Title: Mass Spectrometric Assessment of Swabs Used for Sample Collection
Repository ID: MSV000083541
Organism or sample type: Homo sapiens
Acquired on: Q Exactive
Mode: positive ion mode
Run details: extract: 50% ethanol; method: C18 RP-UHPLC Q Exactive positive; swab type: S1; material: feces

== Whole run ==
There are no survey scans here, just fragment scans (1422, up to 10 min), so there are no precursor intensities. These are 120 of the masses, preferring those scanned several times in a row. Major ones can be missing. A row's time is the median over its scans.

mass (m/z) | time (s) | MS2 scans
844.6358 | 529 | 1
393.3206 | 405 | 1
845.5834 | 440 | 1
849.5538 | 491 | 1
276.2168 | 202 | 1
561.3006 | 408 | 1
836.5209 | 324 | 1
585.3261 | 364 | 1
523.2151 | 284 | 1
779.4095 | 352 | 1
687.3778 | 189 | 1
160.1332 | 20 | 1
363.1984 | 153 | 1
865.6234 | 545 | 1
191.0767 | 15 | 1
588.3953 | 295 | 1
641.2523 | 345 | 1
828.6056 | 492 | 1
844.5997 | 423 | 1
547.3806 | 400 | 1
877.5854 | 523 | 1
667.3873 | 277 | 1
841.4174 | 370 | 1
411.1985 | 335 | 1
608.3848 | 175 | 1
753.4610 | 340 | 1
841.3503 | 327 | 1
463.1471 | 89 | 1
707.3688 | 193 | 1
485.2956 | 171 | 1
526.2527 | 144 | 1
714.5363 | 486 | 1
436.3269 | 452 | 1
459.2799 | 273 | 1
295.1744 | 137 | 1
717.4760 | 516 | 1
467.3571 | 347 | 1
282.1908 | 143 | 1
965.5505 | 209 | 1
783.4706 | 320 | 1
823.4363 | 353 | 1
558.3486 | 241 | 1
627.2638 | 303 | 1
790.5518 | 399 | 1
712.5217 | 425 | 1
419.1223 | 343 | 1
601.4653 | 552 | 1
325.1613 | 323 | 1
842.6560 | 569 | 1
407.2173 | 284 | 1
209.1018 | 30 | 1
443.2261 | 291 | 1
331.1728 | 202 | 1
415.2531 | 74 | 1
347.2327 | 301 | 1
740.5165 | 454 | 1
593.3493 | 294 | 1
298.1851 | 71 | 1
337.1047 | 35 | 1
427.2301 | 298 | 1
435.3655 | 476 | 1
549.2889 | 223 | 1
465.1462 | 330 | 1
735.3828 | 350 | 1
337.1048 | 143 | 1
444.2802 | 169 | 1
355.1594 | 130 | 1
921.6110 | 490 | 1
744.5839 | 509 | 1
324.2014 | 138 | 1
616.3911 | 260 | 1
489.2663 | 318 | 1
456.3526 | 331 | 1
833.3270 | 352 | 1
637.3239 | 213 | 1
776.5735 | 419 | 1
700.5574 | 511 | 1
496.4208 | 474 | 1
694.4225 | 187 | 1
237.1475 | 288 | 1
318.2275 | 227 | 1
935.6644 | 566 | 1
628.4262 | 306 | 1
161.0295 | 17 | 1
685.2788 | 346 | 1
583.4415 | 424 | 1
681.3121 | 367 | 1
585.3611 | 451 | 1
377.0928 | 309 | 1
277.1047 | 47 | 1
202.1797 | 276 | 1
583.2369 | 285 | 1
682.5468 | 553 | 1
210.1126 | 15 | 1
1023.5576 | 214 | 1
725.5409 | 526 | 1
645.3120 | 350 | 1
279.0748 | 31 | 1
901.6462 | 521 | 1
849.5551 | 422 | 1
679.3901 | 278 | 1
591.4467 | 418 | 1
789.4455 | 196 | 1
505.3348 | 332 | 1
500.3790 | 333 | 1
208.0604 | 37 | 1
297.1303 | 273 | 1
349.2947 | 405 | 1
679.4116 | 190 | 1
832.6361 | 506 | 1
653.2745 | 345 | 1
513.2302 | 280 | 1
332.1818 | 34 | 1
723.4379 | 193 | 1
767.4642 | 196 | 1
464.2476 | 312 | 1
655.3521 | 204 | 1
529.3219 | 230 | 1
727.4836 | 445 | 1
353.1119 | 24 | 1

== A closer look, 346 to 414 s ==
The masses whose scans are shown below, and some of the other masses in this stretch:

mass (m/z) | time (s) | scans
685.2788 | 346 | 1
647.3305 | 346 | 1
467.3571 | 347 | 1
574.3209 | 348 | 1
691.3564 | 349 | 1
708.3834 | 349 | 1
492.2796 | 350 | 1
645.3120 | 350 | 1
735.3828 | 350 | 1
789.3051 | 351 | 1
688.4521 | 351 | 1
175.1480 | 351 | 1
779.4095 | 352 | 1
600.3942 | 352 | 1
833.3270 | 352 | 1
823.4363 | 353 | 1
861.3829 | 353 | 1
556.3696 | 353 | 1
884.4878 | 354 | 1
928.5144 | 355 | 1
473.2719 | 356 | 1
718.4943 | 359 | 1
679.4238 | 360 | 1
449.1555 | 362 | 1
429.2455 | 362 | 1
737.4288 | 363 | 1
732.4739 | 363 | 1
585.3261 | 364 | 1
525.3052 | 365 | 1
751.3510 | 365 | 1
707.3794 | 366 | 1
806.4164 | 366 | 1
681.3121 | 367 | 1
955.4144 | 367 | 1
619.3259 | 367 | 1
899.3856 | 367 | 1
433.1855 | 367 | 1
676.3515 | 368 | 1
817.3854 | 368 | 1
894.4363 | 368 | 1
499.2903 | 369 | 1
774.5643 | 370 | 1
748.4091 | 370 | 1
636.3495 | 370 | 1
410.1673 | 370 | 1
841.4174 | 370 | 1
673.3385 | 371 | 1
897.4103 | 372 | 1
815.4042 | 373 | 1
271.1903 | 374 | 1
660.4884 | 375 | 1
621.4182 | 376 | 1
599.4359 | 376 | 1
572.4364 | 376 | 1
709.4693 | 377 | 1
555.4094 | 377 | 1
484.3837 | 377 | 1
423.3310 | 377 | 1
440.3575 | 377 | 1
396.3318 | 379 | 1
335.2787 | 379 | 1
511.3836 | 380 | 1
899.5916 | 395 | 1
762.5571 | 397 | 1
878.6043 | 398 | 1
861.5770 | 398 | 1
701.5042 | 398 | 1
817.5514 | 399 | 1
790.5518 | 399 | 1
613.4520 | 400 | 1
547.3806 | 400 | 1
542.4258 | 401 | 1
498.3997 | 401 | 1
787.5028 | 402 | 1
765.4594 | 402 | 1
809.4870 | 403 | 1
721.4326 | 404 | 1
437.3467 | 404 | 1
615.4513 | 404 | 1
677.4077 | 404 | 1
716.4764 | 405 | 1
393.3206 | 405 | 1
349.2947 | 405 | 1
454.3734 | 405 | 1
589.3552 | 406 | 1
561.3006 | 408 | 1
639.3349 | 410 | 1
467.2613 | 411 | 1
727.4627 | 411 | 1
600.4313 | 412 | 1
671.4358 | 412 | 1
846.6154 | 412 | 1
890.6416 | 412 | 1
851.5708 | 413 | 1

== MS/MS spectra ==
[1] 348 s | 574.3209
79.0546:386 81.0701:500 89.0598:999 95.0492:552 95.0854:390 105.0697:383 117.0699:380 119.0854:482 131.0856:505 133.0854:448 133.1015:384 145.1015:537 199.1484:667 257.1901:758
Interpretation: Likely formula C28H44O11 ([M+NH4]+, ion C28H48NO11+).
Annotated peaks:
- 257.1901: C18H25O+
- 199.1484: C15H19+
- 145.1015: C11H13+
- 131.0856: C10H11+
- 119.0854: C9H11+
- 117.0699: C9H9+
- 105.0697: C8H9+
- 95.0854: C7H11+
- 95.0492: C6H7O+
- 89.0598: C4H9O2+
- 81.0701: C6H9+
- 79.0546: C6H7+

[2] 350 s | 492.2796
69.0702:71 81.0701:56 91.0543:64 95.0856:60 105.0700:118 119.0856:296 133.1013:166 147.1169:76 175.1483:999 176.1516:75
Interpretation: Likely formula C23H38O10 ([M+NH4]+, ion C23H42NO10+). Class: Carboxylic acids and derivatives.
Annotated peaks:
- 175.1483: C13H19+
- 147.1169: C11H15+
- 119.0856: C9H11+
- 105.0700: C8H9+
- 95.0856: C7H11+
- 91.0543: C7H7+
- 81.0701: C6H9+
- 69.0702: C5H9+

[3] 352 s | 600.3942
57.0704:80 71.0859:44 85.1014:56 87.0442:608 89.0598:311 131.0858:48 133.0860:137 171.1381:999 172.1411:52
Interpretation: Likely formula C28H54O12 ([M+NH4]+, ion C28H58NO12+). Class: Fatty Acyls.
Ranked candidates for C28H54O12 [M+NH4]+:
- CCCCCCCC(=O)OCCOCCOCCOCCOCCOCCOCCOCCOCCOC(C)=O 10%
- CCCCCCCC(=O)OCCOCCOCCOCCOCCOCCOCCOCCOCCC(=O)OC 9%
- CCCCC(CC)C(=O)OCCOCCOCCOCCOCCOCCOCCOCCOCCOC(C)=O 5%
- something else 76%
Annotated peaks:
- 171.1381: C10H19O2+
- 131.0858: C10H11+
- 89.0598: C4H9O2+
- 87.0442: C4H7O2+
- 85.1014: C6H13+
- 71.0859: C5H11+
- 57.0704: C4H9+

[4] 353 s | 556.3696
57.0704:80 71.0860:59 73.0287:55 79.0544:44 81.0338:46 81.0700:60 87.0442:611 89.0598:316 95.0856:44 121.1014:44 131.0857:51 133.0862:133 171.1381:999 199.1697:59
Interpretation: Likely formula C26H50O11 ([M+NH4]+, ion C26H54NO11+).
Ranked candidates for C26H50O11 [M+NH4]+:
- CCCCCCCC(=O)OCCOCCOCCOCCOCCOCCOCCOCCOC(C)=O 10%
- CCCCC(CC)C(=O)OCCOCCOCCOCCOCCOCCOCCOCCOC(C)=O 9%
- CCCCCCCC(=O)OCCOCCOCCOCCOCCOCCOCCOCCC(=O)OC 4%
- CCCCCCCCCC(=O)OCCOCCOCCOCCOCCOCCOCCOCC(=O)O 3%
- something else 74%
Annotated peaks:
- 199.1697: C12H23O2+
- 171.1381: C10H19O2+
- 131.0857: C10H11+
- 121.1014: C9H13+
- 95.0856: C7H11+
- 89.0598: C4H9O2+
- 87.0442: C4H7O2+
- 81.0700: C6H9+
- 81.0338: C5H5O+
- 79.0544: C6H7+
- 73.0287: C3H5O2+
- 71.0860: C5H11+
- 57.0704: C4H9+

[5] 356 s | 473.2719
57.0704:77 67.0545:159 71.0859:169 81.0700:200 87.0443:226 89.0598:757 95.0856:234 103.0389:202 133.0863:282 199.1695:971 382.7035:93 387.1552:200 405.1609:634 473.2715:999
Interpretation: [M+Na]+ of C22H42O9; best candidate, uncertain: CCCCCCCCCC(=O)OCCOCCOCCOCCOCCOCC(=O)O. A better scan would help confirm this.
Ranked candidates for C22H42O9 [M+Na]+:
- CCCCCCCCCC(=O)OCCOCCOCCOCCOCCOCC(=O)O 51%
- something else 49%
Annotated peaks:
- 473.2715: precursor
- 199.1695: C12H23O2+
- 103.0389: C4H7O3+
- 95.0856: C7H11+
- 89.0598: C4H9O2+
- 87.0443: C4H7O2+
- 81.0700: C6H9+
- 71.0859: C5H11+
- 67.0545: C5H7+
- 57.0704: C4H9+

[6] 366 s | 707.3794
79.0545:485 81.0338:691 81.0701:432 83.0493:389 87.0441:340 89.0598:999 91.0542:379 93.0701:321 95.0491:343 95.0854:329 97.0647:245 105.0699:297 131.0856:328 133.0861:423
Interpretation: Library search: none. Ranked ion formulas (unconfirmed): C41H55O10+ 0.36; C29H59N2O17+ 0.13. Small ions: 131.0856 C10H11+, 105.0699 C8H9+, 97.0647 C6H9O+, 95.0854 C7H11+, 95.0491 C6H7O+, 93.0701 C7H9+, 91.0542 C7H7+, 89.0598 C4H9O2+, 87.0441 C4H7O2+, 83.0493 C5H7O+, 81.0701 C6H9+, 81.0338 C5H5O+, 79.0545 C6H7+.

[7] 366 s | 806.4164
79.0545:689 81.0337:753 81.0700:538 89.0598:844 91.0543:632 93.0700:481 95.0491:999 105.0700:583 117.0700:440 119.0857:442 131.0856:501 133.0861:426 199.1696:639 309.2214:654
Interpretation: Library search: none. No formula scored well. Small ions: 131.0856 C10H11+, 119.0857 C9H11+, 117.0700 C9H9+, 105.0700 C8H9+, 95.0491 C6H7O+, 93.0700 C7H9+, 91.0543 C7H7+, 89.0598 C4H9O2+, 81.0700 C6H9+, 81.0337 C5H5O+, 79.0545 C6H7+.

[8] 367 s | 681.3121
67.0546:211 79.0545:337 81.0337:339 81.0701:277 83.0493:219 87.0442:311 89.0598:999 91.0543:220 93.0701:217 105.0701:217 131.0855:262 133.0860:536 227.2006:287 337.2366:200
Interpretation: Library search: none. Ranked ion formulas (unconfirmed): C34H49O14+ 0.42. Small ions: 131.0855 C10H11+, 105.0701 C8H9+, 93.0701 C7H9+, 91.0543 C7H7+, 89.0598 C4H9O2+, 87.0442 C4H7O2+, 83.0493 C5H7O+, 81.0701 C6H9+, 81.0337 C5H5O+, 79.0545 C6H7+, 67.0546 C5H7+.

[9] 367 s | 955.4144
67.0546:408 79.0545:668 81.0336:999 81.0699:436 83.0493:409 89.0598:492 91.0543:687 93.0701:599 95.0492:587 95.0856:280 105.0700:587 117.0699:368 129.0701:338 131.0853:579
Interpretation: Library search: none. No formula scored well. Small ions: 131.0853 C10H11+, 129.0701 C10H9+, 117.0699 C9H9+, 105.0700 C8H9+, 95.0856 C7H11+, 95.0492 C6H7O+, 93.0701 C7H9+, 91.0543 C7H7+, 89.0598 C4H9O2+, 83.0493 C5H7O+, 81.0699 C6H9+, 81.0336 C5H5O+, 79.0545 C6H7+, 67.0546 C5H7+.

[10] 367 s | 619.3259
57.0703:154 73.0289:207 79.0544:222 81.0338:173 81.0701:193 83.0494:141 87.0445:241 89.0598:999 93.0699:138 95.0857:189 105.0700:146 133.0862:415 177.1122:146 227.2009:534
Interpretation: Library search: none. Ranked ion formulas (unconfirmed): C37H47O8+ 0.67. If right, neutral C37H46O8, [M+H]+. Under C37H47O8+: fragments: 227.2009 C14H27O2+, 105.0700 C8H9+, 95.0857 C7H11+, 93.0699 C7H9+, 87.0445 C4H7O2+, 83.0494 C5H7O+, 81.0701 C6H9+, 81.0338 C5H5O+, 79.0544 C6H7+, 73.0289 C3H5O2+, 57.0703 C4H9+.

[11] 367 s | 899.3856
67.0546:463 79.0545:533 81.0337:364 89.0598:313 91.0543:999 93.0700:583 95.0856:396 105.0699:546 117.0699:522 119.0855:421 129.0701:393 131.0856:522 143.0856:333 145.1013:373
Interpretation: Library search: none. No formula scored well. Small ions: 145.1013 C11H13+, 143.0856 C11H11+, 131.0856 C10H11+, 129.0701 C10H9+, 119.0855 C9H11+, 117.0699 C9H9+, 105.0699 C8H9+, 95.0856 C7H11+, 93.0700 C7H9+, 91.0543 C7H7+, 89.0598 C4H9O2+, 81.0337 C5H5O+, 79.0545 C6H7+, 67.0546 C5H7+.

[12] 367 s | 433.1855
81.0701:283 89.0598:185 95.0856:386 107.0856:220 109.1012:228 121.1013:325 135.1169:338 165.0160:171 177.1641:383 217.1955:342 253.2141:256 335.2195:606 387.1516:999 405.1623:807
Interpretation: Ion formula probably C23H29O8+. This spectrum alone may not be enough to confirm it.

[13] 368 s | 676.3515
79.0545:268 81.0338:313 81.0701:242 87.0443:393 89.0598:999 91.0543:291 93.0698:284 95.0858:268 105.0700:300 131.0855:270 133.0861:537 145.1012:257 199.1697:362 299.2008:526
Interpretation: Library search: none. Ranked ion formulas (unconfirmed): C32H54NO14+ 0.36. Small ions: 145.1012 C11H13+, 131.0855 C10H11+, 105.0700 C8H9+, 95.0858 C7H11+, 93.0698 C7H9+, 91.0543 C7H7+, 89.0598 C4H9O2+, 87.0443 C4H7O2+, 81.0701 C6H9+, 81.0338 C5H5O+, 79.0545 C6H7+.

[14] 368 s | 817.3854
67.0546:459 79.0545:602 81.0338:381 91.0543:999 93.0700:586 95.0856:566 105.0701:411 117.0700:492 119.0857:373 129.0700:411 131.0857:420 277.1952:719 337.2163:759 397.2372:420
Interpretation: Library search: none. No formula scored well. Small ions: 131.0857 C10H11+, 129.0700 C10H9+, 119.0857 C9H11+, 117.0700 C9H9+, 105.0701 C8H9+, 95.0856 C7H11+, 93.0700 C7H9+, 91.0543 C7H7+, 81.0338 C5H5O+, 79.0545 C6H7+, 67.0546 C5H7+.

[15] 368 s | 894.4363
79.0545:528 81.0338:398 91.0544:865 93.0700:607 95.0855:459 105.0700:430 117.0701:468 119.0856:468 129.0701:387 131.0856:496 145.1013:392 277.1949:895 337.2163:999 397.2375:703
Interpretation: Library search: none. No formula scored well. Small ions: 145.1013 C11H13+, 131.0856 C10H11+, 129.0701 C10H9+, 119.0856 C9H11+, 117.0701 C9H9+, 105.0700 C8H9+, 95.0855 C7H11+, 93.0700 C7H9+, 91.0544 C7H7+, 81.0338 C5H5O+, 79.0545 C6H7+.

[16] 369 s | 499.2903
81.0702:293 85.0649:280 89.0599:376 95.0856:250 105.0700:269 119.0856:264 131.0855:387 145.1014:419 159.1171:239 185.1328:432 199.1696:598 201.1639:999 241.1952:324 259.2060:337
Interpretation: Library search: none. Ranked ion formulas (unconfirmed): C26H43O9+ 0.78. Under C26H43O9+: peaks explained: 259.2060 C18H27O+, 241.1952 C18H25+, 201.1639 C15H21+, 199.1696 C12H23O2+, 185.1328 C14H17+, 159.1171 C12H15+, 145.1014 C11H13+, 131.0855 C10H11+, 119.0856 C9H11+, 105.0700 C8H9+, 95.0856 C7H11+, 89.0599 C4H9O2+, 85.0649 C5H9O+, 81.0702 C6H9+.

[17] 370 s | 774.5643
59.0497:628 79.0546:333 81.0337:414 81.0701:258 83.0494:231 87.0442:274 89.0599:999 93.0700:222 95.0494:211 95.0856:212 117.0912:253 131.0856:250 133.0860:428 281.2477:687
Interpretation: Likely formula C39H80O14 ([M+H]+, ion C39H81O14+). The selected precursor is its M+1 isotope peak.

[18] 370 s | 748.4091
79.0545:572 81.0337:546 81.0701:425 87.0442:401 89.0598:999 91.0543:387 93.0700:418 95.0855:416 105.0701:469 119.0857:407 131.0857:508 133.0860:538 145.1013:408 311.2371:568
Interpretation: Likely formula C36H58O15 ([M+NH4]+, ion C36H62NO15+).
Annotated peaks:
- 311.2371: C22H31O+
- 145.1013: C11H13+
- 131.0857: C10H11+
- 119.0857: C9H11+
- 105.0701: C8H9+
- 95.0855: C7H11+
- 93.0700: C7H9+
- 91.0543: C7H7+
- 89.0598: C4H9O2+
- 87.0442: C4H7O2+
- 81.0701: C6H9+
- 81.0337: C5H5O+
- 79.0545: C6H7+

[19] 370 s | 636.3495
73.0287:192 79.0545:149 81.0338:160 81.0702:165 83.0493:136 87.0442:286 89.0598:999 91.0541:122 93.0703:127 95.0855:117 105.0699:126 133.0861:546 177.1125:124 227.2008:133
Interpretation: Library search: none. Ranked ion formulas (unconfirmed): C30H55NO11P+ 0.34. Small ions: 105.0699 C8H9+, 95.0855 C7H11+, 93.0703 C7H9+, 91.0541 C7H7+, 89.0598 C4H9O2+, 87.0442 C4H7O2+, 83.0493 C5H7O+, 81.0702 C6H9+, 81.0338 C5H5O+, 79.0545 C6H7+, 73.0287 C3H5O2+.

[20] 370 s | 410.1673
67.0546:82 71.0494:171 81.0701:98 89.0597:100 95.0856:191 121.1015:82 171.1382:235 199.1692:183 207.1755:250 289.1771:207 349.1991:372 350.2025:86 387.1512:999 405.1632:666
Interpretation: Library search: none. No formula scored well. Small ions: 171.1382 C10H19O2+, 121.1015 C9H13+, 95.0856 C7H11+, 89.0597 C4H9O2+, 81.0701 C6H9+, 71.0494 C4H7O+, 67.0546 C5H7+.

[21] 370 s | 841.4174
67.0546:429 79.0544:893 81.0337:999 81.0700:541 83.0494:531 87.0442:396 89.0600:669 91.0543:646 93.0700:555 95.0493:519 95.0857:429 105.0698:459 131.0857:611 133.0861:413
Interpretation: Ion formula probably C42H65O17+. This spectrum alone may not be enough to confirm it.
Annotated peaks:
- 131.0857: C10H11+
- 105.0698: C8H9+
- 95.0857: C7H11+
- 95.0493: C6H7O+
- 93.0700: C7H9+
- 91.0543: C7H7+
- 89.0600: C4H9O2+
- 87.0442: C4H7O2+
- 83.0494: C5H7O+
- 81.0700: C6H9+
- 81.0337: C5H5O+
- 79.0544: C6H7+
- 67.0546: C5H7+

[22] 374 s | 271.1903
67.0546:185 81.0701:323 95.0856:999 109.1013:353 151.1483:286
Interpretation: Likely formula C15H26O4 ([M+H]+, ion C15H27O4+).
Annotated peaks:
- 151.1483: C11H19+
- 109.1013: C8H13+
- 95.0856: C7H11+
- 81.0701: C6H9+
- 67.0546: C5H7+

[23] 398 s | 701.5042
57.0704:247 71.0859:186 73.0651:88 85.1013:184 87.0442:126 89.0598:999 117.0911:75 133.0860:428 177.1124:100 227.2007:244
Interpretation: Composition C35H73O13+; not identified further. Class: Organooxygen compounds.
Annotated peaks:
- 227.2007: C14H27O2+
- 117.0911: C6H13O2+
- 89.0598: C4H9O2+
- 87.0442: C4H7O2+
- 85.1013: C6H13+
- 73.0651: C4H9O+
- 71.0859: C5H11+
- 57.0704: C4H9+

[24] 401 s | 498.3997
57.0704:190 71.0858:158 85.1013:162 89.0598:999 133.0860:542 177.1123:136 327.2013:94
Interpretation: Tentatively CCCCCCCCCCCOCCOCCOCCOCCOCCOCCOCCO or a related isomer (C25H52O8, [M+NH4]+).
Annotated peaks:
- 327.2013: C14H31O8+
- 89.0598: C4H9O2+
- 85.1013: C6H13+
- 71.0858: C5H11+
- 57.0704: C4H9+

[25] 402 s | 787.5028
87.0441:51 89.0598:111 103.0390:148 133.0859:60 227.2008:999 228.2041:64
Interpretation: Tentatively CCCCCCCCCCCC(=O)OCCOCCOCCOCCOCCOCCOCCOCCOCCOCCOCCOCCOCC(=O)O or a related isomer (C38H74O16, [M+H]+).
Annotated peaks:
- 227.2008: C14H27O2+
- 103.0390: C4H7O3+
- 89.0598: C4H9O2+
- 87.0441: C4H7O2+

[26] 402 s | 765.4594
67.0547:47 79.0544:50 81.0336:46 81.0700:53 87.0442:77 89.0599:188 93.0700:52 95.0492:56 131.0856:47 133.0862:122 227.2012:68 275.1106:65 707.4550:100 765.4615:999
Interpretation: Tentatively CCCCCCCCCCCC(=O)OCCOCCOCCOCCOCCOCCOCCOCCOCCOCCOCCOCC(=O)O or a related isomer (C36H70O15, [M+Na]+). Class: Carboxylic acids and derivatives. Another ion of the same compound would help confirm this.
Annotated peaks:
- 765.4615: precursor
- 707.4550: C34H68NaO13+
- 275.1106: C10H20NaO7+
- 227.2012: C14H27O2+
- 131.0856: C10H11+
- 95.0492: C6H7O+
- 93.0700: C7H9+
- 89.0599: C4H9O2+
- 87.0442: C4H7O2+
- 81.0700: C6H9+
- 81.0336: C5H5O+
- 79.0544: C6H7+
- 67.0547: C5H7+

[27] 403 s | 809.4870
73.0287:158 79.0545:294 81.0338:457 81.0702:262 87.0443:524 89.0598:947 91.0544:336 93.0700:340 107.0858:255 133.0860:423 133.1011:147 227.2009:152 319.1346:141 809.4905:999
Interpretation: Appears at about the same time as scan 25, and the two masses fit one molecule, C38H74O16, as [M+H]+ there and [M+Na]+ here. Tentatively CCCCCCCCCCCC(=O)OCCOCCOCCOCCOCCOCCOCCOCCOCCOCCOCCOCCOCC(=O)O or a related isomer (C38H74O16, [M+Na]+). Class: Carboxylic acids and derivatives. Another ion of the same compound would help confirm this.
Annotated peaks:
- 809.4905: precursor
- 227.2009: C14H27O2+
- 107.0858: C8H11+
- 93.0700: C7H9+
- 91.0544: C7H7+
- 89.0598: C4H9O2+
- 87.0443: C4H7O2+
- 81.0702: C6H9+
- 81.0338: C5H5O+
- 79.0545: C6H7+
- 73.0287: C3H5O2+

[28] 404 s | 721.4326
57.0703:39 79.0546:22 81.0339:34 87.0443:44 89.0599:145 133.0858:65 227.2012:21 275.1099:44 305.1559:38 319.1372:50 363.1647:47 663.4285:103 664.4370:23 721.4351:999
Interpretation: Tentatively CCCCCCCCCCCC(=O)OCCOCCOCCOCCOCCOCCOCCOCCOCCOCCOCC(=O)O or a related isomer (C34H66O14, [M+Na]+).
Annotated peaks:
- 721.4351: precursor
- 663.4285: C32H64NaO12+
- 363.1647: C16H27O9+
- 319.1372: C12H24NaO8+
- 275.1099: C10H20NaO7+
- 227.2012: C14H27O2+
- 89.0599: C4H9O2+
- 87.0443: C4H7O2+
- 81.0339: C5H5O+
- 79.0546: C6H7+
- 57.0703: C4H9+

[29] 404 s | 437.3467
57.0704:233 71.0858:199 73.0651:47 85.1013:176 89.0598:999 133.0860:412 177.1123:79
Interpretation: Tentatively CCCCCCCCCCCOCCOCCOCCOCCOCCOCCO or a related isomer (C23H48O7, [M+H]+).
Annotated peaks:
- 89.0598: C4H9O2+
- 85.1013: C6H13+
- 73.0651: C4H9O+
- 71.0858: C5H11+
- 57.0704: C4H9+

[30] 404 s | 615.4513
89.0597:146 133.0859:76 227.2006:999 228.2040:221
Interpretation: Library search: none. Ranked ion formulas (unconfirmed): C40H59N2O3+ 0.42. Small ions: 89.0597 C4H9O2+.

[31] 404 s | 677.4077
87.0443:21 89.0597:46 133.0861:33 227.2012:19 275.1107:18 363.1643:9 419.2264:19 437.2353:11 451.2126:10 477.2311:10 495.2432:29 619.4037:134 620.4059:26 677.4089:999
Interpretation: [M+Na]+ of C32H62O13; probably CCCCCCCCCCCC(=O)OCCOCCOCCOCCOCCOCCOCCOCCOCCOCC(=O)O or a near isomer.
Annotated peaks:
- 677.4089: precursor
- 477.2311: C20H38NaO11+
- 437.2353: C18H38NaO10+
- 363.1643: C16H27O9+
- 275.1107: C10H20NaO7+
- 227.2012: C14H27O2+
- 89.0597: C4H9O2+
- 87.0443: C4H7O2+

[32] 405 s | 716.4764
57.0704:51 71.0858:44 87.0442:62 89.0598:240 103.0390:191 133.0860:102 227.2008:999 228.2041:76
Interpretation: Appears at about the same time as scan 28, and the two masses fit one molecule, C34H66O14, as [M+Na]+ there and [M+NH4]+ here. Tentatively CCCCCCCCCCCC(=O)OCCOCCOCCOCCOCCOCCOCCOCCOCCOCCOCC(=O)O or a related isomer (C34H66O14, [M+NH4]+). Class: Carboxylic acids and derivatives.
Annotated peaks:
- 227.2008: C14H27O2+
- 103.0390: C4H7O3+
- 89.0598: C4H9O2+
- 87.0442: C4H7O2+
- 71.0858: C5H11+
- 57.0704: C4H9+

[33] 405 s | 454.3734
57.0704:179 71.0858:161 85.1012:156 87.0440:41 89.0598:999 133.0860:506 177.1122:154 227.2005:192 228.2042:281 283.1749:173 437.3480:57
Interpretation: Appears at about the same time as scan 29, and the two masses fit one molecule, C23H48O7, as [M+H]+ there and [M+NH4]+ here. Tentatively CCCCCCCCCCCOCCOCCOCCOCCOCCOCCO or a related isomer (C23H48O7, [M+NH4]+). Class: Organooxygen compounds.
Annotated peaks:
- 437.3480: C23H49O7+
- 283.1749: C12H27O7+
- 227.2005: C14H27O2+
- 89.0598: C4H9O2+
- 87.0440: C4H7O2+
- 85.1012: C6H13+
- 71.0858: C5H11+
- 57.0704: C4H9+

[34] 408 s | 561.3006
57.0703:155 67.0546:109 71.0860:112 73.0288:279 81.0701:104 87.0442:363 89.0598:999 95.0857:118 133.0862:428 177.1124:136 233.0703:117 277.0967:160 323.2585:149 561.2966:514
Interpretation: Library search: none. Ranked ion formulas (unconfirmed): C26H45N2O11+ 0.52. Under C26H45N2O11+: assigned ions: 323.2585 C20H35O3+, 277.0967 C17H13N2O2+, 233.0703 C15H9N2O+, 95.0857 C7H11+, 89.0598 C4H9O2+, 87.0442 C4H7O2+, 81.0701 C6H9+, 73.0288 C3H5O2+, 71.0860 C5H11+, 67.0546 C5H7+, 57.0703 C4H9+.

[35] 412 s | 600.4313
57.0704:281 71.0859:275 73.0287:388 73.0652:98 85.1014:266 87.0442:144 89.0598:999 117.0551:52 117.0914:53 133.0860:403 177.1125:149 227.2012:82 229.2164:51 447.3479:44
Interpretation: Likely formula C29H58O11 ([M+NH4]+, ion C29H62NO11+).
Annotated peaks:
- 229.2164: C14H29O2+
- 227.2012: C14H27O2+
- 117.0914: C6H13O2+
- 117.0551: C5H9O3+
- 89.0598: C4H9O2+
- 87.0442: C4H7O2+
- 85.1014: C6H13+
- 73.0652: C4H9O+
- 73.0287: C3H5O2+
- 71.0859: C5H11+
- 57.0704: C4H9+

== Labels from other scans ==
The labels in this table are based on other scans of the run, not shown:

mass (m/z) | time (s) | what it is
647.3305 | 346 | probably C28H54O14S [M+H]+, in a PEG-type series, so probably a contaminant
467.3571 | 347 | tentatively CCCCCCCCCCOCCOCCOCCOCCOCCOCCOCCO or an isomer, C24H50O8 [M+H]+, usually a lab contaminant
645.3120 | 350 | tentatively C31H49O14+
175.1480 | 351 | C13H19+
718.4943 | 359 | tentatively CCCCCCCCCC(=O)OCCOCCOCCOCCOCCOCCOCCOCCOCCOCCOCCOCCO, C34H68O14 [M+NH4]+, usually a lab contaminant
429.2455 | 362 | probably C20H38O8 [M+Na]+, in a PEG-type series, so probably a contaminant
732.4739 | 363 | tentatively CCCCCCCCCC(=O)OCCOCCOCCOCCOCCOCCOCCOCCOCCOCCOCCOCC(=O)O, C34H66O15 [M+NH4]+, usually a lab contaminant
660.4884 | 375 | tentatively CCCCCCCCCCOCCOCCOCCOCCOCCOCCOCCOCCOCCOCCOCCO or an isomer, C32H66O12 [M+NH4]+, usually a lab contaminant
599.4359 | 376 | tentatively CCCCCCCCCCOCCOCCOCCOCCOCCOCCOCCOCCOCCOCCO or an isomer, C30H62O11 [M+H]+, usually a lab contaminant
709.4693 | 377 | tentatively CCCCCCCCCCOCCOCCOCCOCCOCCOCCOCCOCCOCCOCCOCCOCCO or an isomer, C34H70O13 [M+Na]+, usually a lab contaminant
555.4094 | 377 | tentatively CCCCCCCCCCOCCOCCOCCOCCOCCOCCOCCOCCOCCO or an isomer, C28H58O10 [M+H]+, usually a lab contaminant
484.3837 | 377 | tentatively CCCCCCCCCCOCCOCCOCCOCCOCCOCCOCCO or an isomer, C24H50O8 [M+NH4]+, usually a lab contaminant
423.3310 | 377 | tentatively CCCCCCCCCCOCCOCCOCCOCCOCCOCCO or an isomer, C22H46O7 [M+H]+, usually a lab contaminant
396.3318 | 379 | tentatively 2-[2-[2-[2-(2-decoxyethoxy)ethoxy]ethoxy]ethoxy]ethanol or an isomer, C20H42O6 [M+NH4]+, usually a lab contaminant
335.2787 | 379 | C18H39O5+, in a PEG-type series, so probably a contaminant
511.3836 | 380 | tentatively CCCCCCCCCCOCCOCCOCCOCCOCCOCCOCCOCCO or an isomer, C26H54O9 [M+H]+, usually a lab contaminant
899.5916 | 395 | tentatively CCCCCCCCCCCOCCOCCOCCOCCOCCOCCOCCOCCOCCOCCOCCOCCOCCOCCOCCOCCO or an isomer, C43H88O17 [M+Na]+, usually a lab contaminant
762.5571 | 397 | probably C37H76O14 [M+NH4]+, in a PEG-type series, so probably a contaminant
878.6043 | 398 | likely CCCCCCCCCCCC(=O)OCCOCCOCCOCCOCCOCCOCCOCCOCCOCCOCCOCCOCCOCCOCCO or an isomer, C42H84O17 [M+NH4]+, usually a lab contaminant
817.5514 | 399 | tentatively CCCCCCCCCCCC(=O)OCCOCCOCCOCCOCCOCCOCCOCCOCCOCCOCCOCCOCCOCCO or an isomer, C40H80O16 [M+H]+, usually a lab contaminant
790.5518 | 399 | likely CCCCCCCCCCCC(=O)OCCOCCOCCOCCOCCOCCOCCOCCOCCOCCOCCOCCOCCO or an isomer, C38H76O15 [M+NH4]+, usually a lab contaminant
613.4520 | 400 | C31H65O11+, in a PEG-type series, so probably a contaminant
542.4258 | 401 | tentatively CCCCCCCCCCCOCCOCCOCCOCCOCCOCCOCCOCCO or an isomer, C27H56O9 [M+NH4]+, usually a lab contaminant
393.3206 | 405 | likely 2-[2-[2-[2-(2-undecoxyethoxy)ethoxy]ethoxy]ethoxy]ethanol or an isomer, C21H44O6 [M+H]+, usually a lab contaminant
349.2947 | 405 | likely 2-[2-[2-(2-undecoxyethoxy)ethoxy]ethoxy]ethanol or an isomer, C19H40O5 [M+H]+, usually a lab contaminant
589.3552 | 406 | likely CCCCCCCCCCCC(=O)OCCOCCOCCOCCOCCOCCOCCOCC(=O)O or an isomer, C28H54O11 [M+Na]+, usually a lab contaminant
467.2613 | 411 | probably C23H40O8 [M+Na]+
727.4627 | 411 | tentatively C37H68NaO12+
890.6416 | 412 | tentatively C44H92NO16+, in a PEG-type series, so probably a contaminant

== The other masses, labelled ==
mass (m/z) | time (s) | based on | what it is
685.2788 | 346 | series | likely a PEG-type polymer or detergent, one of a series 44.026 Da apart in neutral mass
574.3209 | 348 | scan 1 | probably C28H44O11 [M+NH4]+
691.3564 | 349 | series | likely a PEG-type polymer or detergent, one of a series 44.026 Da apart in neutral mass
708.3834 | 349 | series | likely a PEG-type polymer or detergent, one of a series 44.026 Da apart in neutral mass
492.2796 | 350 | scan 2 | probably C23H38O10 [M+NH4]+
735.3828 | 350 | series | likely a PEG-type polymer or detergent, one of a series 44.026 Da apart in neutral mass
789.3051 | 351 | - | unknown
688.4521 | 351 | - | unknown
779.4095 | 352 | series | likely a PEG-type polymer or detergent, one of a series 44.026 Da apart in neutral mass
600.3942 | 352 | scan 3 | probably C28H54O12 [M+NH4]+
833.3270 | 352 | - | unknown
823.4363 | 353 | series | likely a PEG-type polymer or detergent, one of a series 44.026 Da apart in neutral mass
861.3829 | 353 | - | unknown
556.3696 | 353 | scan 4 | probably C26H50O11 [M+NH4]+
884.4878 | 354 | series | likely a PEG-type polymer or detergent, one of a series 44.026 Da apart in neutral mass
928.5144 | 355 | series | likely a PEG-type polymer or detergent, one of a series 44.026 Da apart in neutral mass
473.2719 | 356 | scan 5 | tentatively CCCCCCCCCC(=O)OCCOCCOCCOCCOCCOCC(=O)O, C22H42O9 [M+Na]+, usually a lab contaminant
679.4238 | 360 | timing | probably [M+H-2H2O]+ of the molecule that gives 732.4739 (C34H66O15), usually a lab contaminant
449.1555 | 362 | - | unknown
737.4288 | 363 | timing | probably [M+Na]+ of the molecule that gives 732.4739 (C34H66O15), usually a lab contaminant
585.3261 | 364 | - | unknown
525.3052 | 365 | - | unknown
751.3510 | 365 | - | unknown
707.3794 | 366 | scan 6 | unknown
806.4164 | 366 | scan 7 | unknown
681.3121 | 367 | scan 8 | unknown
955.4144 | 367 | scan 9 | unknown
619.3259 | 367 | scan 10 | unknown
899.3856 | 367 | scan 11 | unknown
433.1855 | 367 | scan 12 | tentatively C23H29O8+
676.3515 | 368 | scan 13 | unknown
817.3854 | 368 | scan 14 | unknown
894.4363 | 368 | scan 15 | unknown
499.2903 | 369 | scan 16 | unknown
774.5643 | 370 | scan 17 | perhaps an isotope peak of C39H81O14+
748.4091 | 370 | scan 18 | probably C36H58O15 [M+NH4]+
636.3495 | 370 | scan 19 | unknown
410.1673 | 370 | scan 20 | unknown
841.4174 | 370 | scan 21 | tentatively C42H65O17+
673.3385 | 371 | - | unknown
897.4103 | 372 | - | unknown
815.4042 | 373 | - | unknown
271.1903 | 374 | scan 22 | probably C15H26O4 [M+H]+
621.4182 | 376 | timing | probably [M+Na]+ of the molecule that gives 599.4359 (tentatively CCCCCCCCCCOCCOCCOCCOCCOCCOCCOCCOCCOCCOCCO or an isomer), usually a lab contaminant
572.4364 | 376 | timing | probably [M+NH4]+ of the molecule that gives 555.4094 (tentatively CCCCCCCCCCOCCOCCOCCOCCOCCOCCOCCOCCOCCO or an isomer), usually a lab contaminant
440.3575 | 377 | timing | probably [M+NH4]+ of the molecule that gives 423.3310 (tentatively CCCCCCCCCCOCCOCCOCCOCCOCCOCCO or an isomer), usually a lab contaminant
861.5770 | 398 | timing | probably [M+H]+ of the molecule that gives 878.6043 (C42H84O17), usually a lab contaminant
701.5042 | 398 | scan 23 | C35H73O13+
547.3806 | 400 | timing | probably [M+Na]+ of the molecule that gives 542.4258 (tentatively CCCCCCCCCCCOCCOCCOCCOCCOCCOCCOCCOCCO or an isomer), usually a lab contaminant
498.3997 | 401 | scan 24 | tentatively CCCCCCCCCCCOCCOCCOCCOCCOCCOCCOCCO or an isomer, C25H52O8 [M+NH4]+, usually a lab contaminant
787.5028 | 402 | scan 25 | tentatively CCCCCCCCCCCC(=O)OCCOCCOCCOCCOCCOCCOCCOCCOCCOCCOCCOCCOCC(=O)O or an isomer, C38H74O16 [M+H]+, usually a lab contaminant
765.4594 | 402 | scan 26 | tentatively CCCCCCCCCCCC(=O)OCCOCCOCCOCCOCCOCCOCCOCCOCCOCCOCCOCC(=O)O or an isomer, C36H70O15 [M+Na]+, usually a lab contaminant
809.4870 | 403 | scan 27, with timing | probably [M+Na]+ of the molecule that gives 787.5028 (C38H74O16), usually a lab contaminant
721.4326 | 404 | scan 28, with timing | probably [M+Na]+ of the molecule that gives 716.4764 (C34H66O14), usually a lab contaminant
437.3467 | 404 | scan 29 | tentatively CCCCCCCCCCCOCCOCCOCCOCCOCCOCCO or an isomer, C23H48O7 [M+H]+, usually a lab contaminant
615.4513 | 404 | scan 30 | unknown
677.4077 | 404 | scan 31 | likely CCCCCCCCCCCC(=O)OCCOCCOCCOCCOCCOCCOCCOCCOCCOCC(=O)O or an isomer, C32H62O13 [M+Na]+, usually a lab contaminant
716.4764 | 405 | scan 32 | tentatively CCCCCCCCCCCC(=O)OCCOCCOCCOCCOCCOCCOCCOCCOCCOCCOCC(=O)O or an isomer, C34H66O14 [M+NH4]+, usually a lab contaminant
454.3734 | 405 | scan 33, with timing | probably [M+NH4]+ of the molecule that gives 437.3467 (tentatively CCCCCCCCCCCOCCOCCOCCOCCOCCOCCO or an isomer), usually a lab contaminant
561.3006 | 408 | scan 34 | unknown
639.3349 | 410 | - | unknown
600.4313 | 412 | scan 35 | probably C29H58O11 [M+NH4]+, in a PEG-type series, so probably a contaminant
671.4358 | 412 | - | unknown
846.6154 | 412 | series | likely a PEG-type polymer or detergent, one of a series 44.026 Da apart in neutral mass
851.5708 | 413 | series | likely a PEG-type polymer or detergent, one of a series 44.026 Da apart in neutral mass

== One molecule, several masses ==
- At 363 s, 3 masses probably come from one molecule, tentatively CCCCCCCCCC(=O)OCCOCCOCCOCCOCCOCCOCCOCCOCCOCCOCCOCC(=O)O (C34H66O15), usually a lab contaminant: 732.4739 [M+NH4]+, 737.4288 [M+Na]+ and 679.4238 [M+H-2H2O]+.
- At 376 s, 2 masses probably come from one molecule, tentatively CCCCCCCCCCOCCOCCOCCOCCOCCOCCOCCOCCOCCOCCO or an isomer (C30H62O11), usually a lab contaminant: 599.4359 [M+H]+ and 621.4182 [M+Na]+.
- At 377 s, 2 masses probably come from one molecule, tentatively CCCCCCCCCCOCCOCCOCCOCCOCCOCCOCCOCCOCCO or an isomer (C28H58O10), usually a lab contaminant: 555.4094 [M+H]+ and 572.4364 [M+NH4]+.
- At 377 s, 2 masses probably come from one molecule, tentatively CCCCCCCCCCOCCOCCOCCOCCOCCOCCO or an isomer (C22H46O7), usually a lab contaminant: 423.3310 [M+H]+ and 440.3575 [M+NH4]+.
- At 398 s, 2 masses probably come from one molecule, likely CCCCCCCCCCCC(=O)OCCOCCOCCOCCOCCOCCOCCOCCOCCOCCOCCOCCOCCOCCOCCO or an isomer (C42H84O17), usually a lab contaminant: 878.6043 [M+NH4]+ and 861.5770 [M+H]+.
- At 401 s, 2 masses probably come from one molecule, tentatively CCCCCCCCCCCOCCOCCOCCOCCOCCOCCOCCOCCO or an isomer (C27H56O9), usually a lab contaminant: 542.4258 [M+NH4]+ and 547.3806 [M+Na]+.
- At 402 s, 2 masses probably come from one molecule, tentatively CCCCCCCCCCCC(=O)OCCOCCOCCOCCOCCOCCOCCOCCOCCOCCOCCOCCOCC(=O)O or an isomer (C38H74O16), usually a lab contaminant: 787.5028 [M+H]+ and 809.4870 [M+Na]+.
- At 404 s, 2 masses probably come from one molecule, tentatively CCCCCCCCCCCOCCOCCOCCOCCOCCOCCO or an isomer (C23H48O7), usually a lab contaminant: 437.3467 [M+H]+ and 454.3734 [M+NH4]+.
- At 405 s, 2 masses probably come from one molecule, tentatively CCCCCCCCCCCC(=O)OCCOCCOCCOCCOCCOCCOCCOCCOCCOCCOCC(=O)O or an isomer (C34H66O14), usually a lab contaminant: 716.4764 [M+NH4]+ and 721.4326 [M+Na]+.